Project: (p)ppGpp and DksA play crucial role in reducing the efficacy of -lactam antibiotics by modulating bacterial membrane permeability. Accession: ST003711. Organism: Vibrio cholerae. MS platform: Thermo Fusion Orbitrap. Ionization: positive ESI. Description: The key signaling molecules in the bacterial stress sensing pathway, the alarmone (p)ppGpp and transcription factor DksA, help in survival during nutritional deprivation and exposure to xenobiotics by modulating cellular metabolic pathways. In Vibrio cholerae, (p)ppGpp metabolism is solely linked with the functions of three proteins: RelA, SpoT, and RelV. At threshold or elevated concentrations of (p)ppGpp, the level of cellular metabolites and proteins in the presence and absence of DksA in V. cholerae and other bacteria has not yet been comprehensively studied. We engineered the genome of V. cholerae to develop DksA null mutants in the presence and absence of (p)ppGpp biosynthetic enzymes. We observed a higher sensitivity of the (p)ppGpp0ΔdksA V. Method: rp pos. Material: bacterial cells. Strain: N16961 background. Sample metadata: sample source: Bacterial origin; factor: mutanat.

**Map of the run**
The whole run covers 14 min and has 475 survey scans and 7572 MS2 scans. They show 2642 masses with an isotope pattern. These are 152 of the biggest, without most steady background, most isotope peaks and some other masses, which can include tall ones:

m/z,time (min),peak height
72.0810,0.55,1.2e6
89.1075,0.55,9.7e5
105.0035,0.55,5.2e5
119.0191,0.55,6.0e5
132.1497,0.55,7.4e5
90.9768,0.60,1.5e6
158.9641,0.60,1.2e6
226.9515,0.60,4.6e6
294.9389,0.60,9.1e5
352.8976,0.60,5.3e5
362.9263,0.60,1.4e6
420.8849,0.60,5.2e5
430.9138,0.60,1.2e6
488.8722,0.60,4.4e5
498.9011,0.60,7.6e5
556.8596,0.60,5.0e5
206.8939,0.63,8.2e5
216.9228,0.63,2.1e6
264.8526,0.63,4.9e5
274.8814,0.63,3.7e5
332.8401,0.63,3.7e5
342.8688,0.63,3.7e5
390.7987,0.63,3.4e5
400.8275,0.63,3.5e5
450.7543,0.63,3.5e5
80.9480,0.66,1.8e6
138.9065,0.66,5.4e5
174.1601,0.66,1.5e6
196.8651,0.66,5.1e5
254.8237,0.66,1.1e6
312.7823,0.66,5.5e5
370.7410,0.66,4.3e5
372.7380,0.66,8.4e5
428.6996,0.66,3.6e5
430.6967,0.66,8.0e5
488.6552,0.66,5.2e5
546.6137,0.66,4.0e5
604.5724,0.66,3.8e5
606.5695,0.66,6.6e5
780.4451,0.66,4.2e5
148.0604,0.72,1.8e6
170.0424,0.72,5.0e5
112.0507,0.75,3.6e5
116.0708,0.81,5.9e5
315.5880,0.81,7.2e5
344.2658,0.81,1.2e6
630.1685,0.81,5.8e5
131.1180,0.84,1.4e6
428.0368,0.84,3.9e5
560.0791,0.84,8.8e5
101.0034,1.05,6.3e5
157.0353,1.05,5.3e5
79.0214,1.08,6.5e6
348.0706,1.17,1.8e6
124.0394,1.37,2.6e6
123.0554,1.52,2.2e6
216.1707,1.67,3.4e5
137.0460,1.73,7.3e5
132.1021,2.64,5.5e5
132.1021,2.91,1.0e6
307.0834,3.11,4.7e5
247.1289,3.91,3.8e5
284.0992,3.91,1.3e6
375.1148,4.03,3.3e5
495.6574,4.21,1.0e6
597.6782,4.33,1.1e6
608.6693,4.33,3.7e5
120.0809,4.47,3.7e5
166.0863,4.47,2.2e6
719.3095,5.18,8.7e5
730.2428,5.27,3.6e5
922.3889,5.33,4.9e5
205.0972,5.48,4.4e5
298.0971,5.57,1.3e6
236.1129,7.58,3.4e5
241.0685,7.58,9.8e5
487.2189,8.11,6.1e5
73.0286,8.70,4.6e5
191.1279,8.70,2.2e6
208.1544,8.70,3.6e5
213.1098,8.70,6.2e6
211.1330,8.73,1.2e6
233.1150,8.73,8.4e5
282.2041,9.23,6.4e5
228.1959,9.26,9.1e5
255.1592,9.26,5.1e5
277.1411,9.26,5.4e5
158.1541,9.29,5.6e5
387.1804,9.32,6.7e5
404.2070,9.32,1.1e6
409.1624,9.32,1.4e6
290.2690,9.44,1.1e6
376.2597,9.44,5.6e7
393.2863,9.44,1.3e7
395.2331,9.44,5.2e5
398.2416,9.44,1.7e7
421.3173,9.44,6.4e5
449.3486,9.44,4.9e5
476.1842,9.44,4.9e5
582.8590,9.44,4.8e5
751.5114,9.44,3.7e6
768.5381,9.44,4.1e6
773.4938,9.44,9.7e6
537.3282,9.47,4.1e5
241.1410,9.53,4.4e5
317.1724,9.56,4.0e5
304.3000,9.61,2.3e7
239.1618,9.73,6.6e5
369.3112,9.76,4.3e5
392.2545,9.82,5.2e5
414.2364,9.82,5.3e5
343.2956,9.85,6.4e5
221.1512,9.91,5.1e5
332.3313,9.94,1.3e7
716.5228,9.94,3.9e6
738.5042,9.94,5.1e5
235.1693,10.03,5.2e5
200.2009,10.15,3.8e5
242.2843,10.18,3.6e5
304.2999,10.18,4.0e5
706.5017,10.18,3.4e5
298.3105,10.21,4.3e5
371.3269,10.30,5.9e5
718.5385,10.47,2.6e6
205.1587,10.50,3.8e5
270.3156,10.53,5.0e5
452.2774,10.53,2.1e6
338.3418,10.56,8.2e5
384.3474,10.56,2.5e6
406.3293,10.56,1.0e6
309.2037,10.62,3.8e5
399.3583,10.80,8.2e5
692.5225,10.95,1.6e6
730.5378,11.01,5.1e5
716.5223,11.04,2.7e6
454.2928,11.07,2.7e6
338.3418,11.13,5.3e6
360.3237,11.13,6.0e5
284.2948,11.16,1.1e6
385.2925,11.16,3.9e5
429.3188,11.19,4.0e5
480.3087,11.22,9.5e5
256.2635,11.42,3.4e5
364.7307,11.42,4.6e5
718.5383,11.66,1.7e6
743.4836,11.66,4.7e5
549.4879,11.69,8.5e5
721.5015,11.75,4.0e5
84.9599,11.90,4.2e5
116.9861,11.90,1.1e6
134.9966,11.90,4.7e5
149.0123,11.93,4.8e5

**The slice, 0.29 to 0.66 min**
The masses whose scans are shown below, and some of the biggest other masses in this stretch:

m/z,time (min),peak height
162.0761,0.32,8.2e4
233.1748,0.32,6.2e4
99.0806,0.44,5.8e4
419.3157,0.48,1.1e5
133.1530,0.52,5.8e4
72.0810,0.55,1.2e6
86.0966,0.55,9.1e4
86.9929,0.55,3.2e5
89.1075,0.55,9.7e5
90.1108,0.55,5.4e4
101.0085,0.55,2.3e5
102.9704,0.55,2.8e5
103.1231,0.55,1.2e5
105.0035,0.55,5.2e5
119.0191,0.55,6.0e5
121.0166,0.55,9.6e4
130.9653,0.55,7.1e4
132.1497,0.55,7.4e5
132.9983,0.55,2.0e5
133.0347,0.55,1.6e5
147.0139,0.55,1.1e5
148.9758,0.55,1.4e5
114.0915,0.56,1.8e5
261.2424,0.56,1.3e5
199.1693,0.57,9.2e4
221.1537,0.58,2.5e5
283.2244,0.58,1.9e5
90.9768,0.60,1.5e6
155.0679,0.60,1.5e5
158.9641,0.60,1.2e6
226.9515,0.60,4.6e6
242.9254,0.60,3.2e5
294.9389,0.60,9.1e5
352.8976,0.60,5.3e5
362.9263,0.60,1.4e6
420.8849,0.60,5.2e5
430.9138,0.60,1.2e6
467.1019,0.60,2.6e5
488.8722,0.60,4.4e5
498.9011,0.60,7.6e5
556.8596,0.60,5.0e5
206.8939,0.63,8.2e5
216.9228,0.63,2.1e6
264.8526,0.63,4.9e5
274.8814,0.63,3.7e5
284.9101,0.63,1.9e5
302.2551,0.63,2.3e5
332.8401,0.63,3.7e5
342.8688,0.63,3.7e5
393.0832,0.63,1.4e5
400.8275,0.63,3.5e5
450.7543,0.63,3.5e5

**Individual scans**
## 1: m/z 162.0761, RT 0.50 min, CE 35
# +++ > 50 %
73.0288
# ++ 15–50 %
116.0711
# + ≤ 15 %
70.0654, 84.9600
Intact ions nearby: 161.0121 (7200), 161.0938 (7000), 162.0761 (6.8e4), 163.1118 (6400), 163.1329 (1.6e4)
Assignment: Ion formula C6H12NO4+; adduct and structure open. Estimated probability 0.99.
Peak assignments:
- 116.0711 = C5H10NO2+ (loss of CH2O2)
- 73.0288 = C3H5O2+ (loss of C3H7NO2)
- 70.0654 = C4H8N+ (loss of C2H4O4)

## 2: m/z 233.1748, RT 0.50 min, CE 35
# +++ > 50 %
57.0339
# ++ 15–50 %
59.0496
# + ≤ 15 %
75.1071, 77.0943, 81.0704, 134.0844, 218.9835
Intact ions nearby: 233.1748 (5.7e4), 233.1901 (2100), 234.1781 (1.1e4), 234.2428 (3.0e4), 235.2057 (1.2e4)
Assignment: Ion formula C12H25O4+; adduct and structure open. Estimated probability 0.98.
Possible structures (probability):
- C=CCOCC(C)OCC(C)OCC(C)O as [M+H]+ (0.05)
- Tetrapropylene glycol, CC(O)COC(C)COC(C)COC(C)CO as [M+H-H2O]+ (0.05)
- something else (0.90)
Peak assignments:
- 81.0704 = C6H9+
- 59.0496 = C3H7O+
- 57.0339 = C3H5O+

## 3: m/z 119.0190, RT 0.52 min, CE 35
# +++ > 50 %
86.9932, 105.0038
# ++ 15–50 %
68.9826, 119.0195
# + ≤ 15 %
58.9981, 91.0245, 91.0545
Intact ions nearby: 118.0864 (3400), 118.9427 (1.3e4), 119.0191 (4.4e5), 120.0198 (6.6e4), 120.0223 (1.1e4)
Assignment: Reads as magnesium adduct ion (MgC2H7O4+). Estimated probability 0.95.

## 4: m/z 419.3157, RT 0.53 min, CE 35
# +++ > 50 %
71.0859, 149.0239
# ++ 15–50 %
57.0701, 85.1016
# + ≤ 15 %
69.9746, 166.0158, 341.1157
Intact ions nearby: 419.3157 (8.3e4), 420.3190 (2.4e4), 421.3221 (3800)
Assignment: Level 4: C26H43O4+.
Peak assignments:
- 149.0239 = C8H5O3+
- 85.1016 = C6H13+
- 71.0859 = C5H11+
- 57.0701 = C4H9+

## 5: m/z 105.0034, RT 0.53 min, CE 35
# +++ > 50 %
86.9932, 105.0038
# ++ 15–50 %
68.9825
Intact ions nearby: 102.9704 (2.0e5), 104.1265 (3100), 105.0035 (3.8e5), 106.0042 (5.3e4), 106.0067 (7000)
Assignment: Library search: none. No confident formula. Losses from the precursor: H2O to 86.9932, 2 H2O to 68.9825.

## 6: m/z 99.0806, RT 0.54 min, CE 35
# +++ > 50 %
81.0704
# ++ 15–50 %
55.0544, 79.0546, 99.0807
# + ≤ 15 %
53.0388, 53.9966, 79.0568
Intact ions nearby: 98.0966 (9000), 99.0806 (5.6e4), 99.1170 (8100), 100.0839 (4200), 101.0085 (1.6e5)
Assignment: Likely formula C6H10O ([M+H]+, ion C6H11O+). Estimated probability 0.72.
Possible structures (probability):
- Cyclohexanone, O=C1CCCCC1 as [M+H]+ (0.09)
- Cyclohexane-1,2-diol, OC1CCCCC1O as [M+H-H2O]+ (0.04)
- 5-Hexene-2-one, C=CCCC(C)=O as [M+H]+ (0.04)
- 4-Hexenal, CC=CCCC=O as [M+H]+ (0.03)
- 2-methylcyclopentanone, CC1CCCC1=O as [M+H]+ (0.03)
- something else (0.77)
Peak assignments:
- 99.0807 = precursor
- 81.0704 = C6H9+ (loss of H2O)
- 55.0544 = C4H7+ (loss of C2H4O)
- 53.0388 = C4H5+ (loss of C2H6O)

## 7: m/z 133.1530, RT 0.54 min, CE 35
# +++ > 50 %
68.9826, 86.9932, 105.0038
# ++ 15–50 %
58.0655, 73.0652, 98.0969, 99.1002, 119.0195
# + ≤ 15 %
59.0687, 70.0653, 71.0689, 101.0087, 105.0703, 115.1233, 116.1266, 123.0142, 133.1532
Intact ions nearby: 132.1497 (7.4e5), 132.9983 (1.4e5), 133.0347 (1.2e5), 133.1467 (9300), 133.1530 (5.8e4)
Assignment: Ion formula C6H18N3+; adduct and structure open. What was isolated is the M+1 isotope of that ion. The spectrum may be mixed.

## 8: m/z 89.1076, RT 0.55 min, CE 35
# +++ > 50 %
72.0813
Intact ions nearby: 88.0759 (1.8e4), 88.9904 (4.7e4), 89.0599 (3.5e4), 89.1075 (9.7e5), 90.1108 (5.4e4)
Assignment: [M+H]+ of C4H12N2: Putrescine, NCCCCN. Estimated probability 0.93. Class: Organonitrogen compounds.
Possible structures for C4H12N2 [M+H]+ (probability):
- Putrescine, NCCCCN (0.93)
- something else (0.07)
Peak assignments:
- 72.0813 = C4H10N+ (loss of NH3)

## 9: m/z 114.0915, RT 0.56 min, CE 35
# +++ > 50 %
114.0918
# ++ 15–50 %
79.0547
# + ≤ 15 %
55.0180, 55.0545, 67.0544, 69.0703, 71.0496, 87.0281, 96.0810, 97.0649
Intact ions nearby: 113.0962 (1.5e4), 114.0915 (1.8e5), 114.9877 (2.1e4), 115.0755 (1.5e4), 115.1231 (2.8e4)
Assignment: Ion formula C6H12NO+; adduct and structure open. Estimated probability 1.00.
Peak assignments:
- 114.0918 = precursor
- 97.0649 = C6H9O+ (loss of NH3)
- 96.0810 = C6H10N+ (loss of H2O)
- 79.0547 = C6H7+ (loss of H2O + NH3)
- 71.0496 = C4H7O+ (loss of C2H5N)
- 69.0703 = C5H9+ (loss of CH3NO)
- 67.0544 = C5H7+ (loss of CH5NO)
- 55.0545 = C4H7+ (loss of C2H5NO)
- 55.0180 = C3H3O+ (loss of C3H9N)

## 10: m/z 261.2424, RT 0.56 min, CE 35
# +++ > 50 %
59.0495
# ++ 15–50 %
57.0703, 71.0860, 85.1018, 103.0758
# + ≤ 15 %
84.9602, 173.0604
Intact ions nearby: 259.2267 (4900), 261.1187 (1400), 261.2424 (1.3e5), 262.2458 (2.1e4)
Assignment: Likely formula C15H32O3 ([M+H]+, ion C15H33O3+). Estimated probability 0.96. Class: Organooxygen compounds.
Possible structures for C15H32O3 [M+H]+ (probability):
- 1-[2-(2-methoxyethoxy)ethoxy]decane, CCCCCCCCCCOCCOCCOC (0.45)
- something else (0.55)
Peak assignments:
- 103.0758 = C5H11O2+
- 85.1018 = C6H13+
- 71.0860 = C5H11+
- 59.0495 = C3H7O+
- 57.0703 = C4H9+

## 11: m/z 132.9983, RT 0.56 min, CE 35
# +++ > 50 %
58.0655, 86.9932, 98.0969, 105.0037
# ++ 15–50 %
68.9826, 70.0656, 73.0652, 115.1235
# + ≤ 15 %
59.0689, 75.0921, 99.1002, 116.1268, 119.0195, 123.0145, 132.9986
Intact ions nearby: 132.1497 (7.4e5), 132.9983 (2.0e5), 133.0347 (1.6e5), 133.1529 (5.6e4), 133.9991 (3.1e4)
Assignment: Reads as magnesium adduct ion (MgC2H5O5+). Estimated probability 0.75. The spectrum may be mixed.

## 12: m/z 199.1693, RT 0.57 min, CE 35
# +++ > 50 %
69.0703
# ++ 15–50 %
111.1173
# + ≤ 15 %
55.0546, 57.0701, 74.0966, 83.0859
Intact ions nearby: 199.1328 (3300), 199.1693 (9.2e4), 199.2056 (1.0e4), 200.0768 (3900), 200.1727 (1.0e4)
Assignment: Ion formula C12H23O2+; adduct and structure open. Estimated probability 1.00.
Peak assignments:
- 111.1173 = C8H15+ (loss of C4H8O2)
- 83.0859 = C6H11+
- 69.0703 = C5H9+
- 57.0701 = C4H9+
- 55.0546 = C4H7+

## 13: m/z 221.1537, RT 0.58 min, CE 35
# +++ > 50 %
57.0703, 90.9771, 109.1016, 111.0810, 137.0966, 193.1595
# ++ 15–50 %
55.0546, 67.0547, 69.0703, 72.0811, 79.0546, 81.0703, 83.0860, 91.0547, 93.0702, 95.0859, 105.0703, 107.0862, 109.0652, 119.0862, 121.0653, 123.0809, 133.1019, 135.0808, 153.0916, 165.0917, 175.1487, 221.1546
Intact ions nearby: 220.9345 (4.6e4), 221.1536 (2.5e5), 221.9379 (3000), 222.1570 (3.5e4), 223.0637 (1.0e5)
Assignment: Ion formula C14H21O2+; adduct and structure open. Estimated probability 1.00.
Peak assignments:
- 221.1546 = precursor
- 193.1595 = C13H21O+ (loss of CO)
- 175.1487 = C13H19+ (loss of CH2O2)
- 165.0917 = C10H13O2+ (loss of C4H8)
- 153.0916 = C9H13O2+ (loss of C5H8)
- 137.0966 = C9H13O+ (loss of C5H8O)
- 135.0808 = C9H11O+ (loss of C5H10O)
- 133.1019 = C10H13+ (loss of C4H8O2)
- 123.0809 = C8H11O+ (loss of C6H10O)
- 121.0653 = C8H9O+
- 119.0862 = C9H11+
- 111.0810 = C7H11O+
- 109.1016 = C8H13+
- 109.0652 = C7H9O+
- 107.0862 = C8H11+
- 105.0703 = C8H9+
- 95.0859 = C7H11+
- 93.0702 = C7H9+
- 91.0547 = C7H7+
- 83.0860 = C6H11+
- 81.0703 = C6H9+
- 79.0546 = C6H7+
- 69.0703 = C5H9+
- 67.0547 = C5H7+
- 57.0703 = C4H9+
- 55.0546 = C4H7+

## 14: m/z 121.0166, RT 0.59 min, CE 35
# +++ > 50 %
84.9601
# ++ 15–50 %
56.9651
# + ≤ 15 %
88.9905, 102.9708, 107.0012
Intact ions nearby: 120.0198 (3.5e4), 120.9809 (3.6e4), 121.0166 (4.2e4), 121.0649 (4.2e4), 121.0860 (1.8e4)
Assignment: Reads as inorganic or metal-containing ion. Estimated probability 0.80. The spectrum may be mixed.

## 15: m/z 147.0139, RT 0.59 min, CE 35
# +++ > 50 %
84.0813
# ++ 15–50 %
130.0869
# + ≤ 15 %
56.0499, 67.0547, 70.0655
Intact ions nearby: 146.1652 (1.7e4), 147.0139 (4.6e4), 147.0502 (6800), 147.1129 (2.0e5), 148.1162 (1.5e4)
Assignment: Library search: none. No confident formula. The spectrum may be mixed.

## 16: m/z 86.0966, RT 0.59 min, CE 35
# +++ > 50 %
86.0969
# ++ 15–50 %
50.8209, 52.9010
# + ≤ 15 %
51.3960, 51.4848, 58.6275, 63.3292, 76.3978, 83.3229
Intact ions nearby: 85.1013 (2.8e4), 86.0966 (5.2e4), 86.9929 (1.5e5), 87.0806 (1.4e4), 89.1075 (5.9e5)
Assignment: Ion formula probably C5H12N+. Another ion of the same compound would help confirm this. Some main peaks are unassigned, so the spectrum may be mixed.

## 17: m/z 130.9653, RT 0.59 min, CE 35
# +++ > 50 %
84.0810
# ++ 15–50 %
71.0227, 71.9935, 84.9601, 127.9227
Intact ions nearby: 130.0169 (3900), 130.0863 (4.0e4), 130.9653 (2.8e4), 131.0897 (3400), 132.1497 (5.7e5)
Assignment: Reads as inorganic or metal-containing ion. This scan alone may not settle the call. Estimated probability 0.78.

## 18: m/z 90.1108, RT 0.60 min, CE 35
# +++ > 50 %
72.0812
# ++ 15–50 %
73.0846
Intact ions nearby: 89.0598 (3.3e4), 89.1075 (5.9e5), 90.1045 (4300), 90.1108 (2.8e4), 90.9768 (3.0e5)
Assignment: [M+H]+ of C4H12N2, probably Putrescine, NCCCCN. Estimated probability 0.87. Class: Organonitrogen compounds. What was isolated is the M+1 isotope of that ion.

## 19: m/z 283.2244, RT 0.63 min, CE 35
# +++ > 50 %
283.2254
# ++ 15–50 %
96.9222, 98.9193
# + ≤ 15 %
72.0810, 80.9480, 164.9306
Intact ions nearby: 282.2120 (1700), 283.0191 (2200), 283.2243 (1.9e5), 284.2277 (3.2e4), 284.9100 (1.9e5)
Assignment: Ion formula C15H32NaO3+; adduct and structure open. Another ion of the same compound would help confirm this.

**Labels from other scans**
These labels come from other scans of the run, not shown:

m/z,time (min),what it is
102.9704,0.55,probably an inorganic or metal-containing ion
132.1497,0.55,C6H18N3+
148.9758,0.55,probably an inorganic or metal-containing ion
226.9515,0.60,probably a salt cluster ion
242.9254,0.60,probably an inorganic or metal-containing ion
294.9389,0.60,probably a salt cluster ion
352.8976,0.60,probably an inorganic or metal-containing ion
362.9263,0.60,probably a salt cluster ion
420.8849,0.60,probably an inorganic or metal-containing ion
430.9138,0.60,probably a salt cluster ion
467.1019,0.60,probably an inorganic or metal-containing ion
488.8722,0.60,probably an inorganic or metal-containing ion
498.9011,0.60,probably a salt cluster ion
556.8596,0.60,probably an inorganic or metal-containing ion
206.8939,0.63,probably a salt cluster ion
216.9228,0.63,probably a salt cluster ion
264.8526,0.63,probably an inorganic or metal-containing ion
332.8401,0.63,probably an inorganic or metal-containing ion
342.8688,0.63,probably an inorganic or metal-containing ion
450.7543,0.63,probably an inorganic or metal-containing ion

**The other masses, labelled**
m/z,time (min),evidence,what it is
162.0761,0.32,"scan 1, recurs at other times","C6H12NO4+ (perhaps background, or a peak's tail)"
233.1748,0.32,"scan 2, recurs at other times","C12H25O4+ (perhaps background, or a peak's tail)"
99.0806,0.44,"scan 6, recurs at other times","probably C6H10O [M+H]+ (perhaps background, or a peak's tail)"
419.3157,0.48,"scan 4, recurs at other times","C26H43O4+ (perhaps background, or a peak's tail)"
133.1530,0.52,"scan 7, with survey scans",probably an isotope peak of 132.1497
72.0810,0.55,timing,probably [M+H-NH3]+ of the molecule that gives 89.1075 (Putrescine)
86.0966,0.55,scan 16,tentatively C5H12N+ (the spectrum may be mixed)
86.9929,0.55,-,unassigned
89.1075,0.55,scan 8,"Putrescine, C4H12N2 [M+H]+"
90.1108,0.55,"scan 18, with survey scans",probably an isotope peak of 89.1075
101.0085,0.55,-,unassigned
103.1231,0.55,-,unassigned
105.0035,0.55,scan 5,unassigned
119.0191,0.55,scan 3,probably a magnesium adduct ion
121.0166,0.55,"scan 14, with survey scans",probably an isotope peak of 119.0191
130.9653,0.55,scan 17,probably an inorganic or metal-containing ion
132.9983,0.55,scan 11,probably a magnesium adduct ion
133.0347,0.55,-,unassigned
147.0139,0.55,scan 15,unassigned
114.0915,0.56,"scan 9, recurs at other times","C6H12NO+ (perhaps background, or a peak's tail)"
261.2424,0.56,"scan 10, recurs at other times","probably C15H32O3 [M+H]+ (perhaps background, or a peak's tail)"
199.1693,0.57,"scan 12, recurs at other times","C12H23O2+ (perhaps background, or a peak's tail)"
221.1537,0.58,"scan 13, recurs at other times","C14H21O2+ (perhaps background, or a peak's tail)"
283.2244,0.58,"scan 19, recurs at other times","probably C15H32NaO3+ (perhaps background, or a peak's tail)"
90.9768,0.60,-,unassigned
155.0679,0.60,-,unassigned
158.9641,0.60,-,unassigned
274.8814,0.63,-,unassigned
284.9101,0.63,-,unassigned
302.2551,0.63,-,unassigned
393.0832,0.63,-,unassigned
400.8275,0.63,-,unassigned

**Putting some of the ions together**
- At 0.55 min, 2 masses probably come from one molecule, Putrescine (C4H12N2): 89.1075 [M+H]+ and 72.0810 [M+H-NH3]+.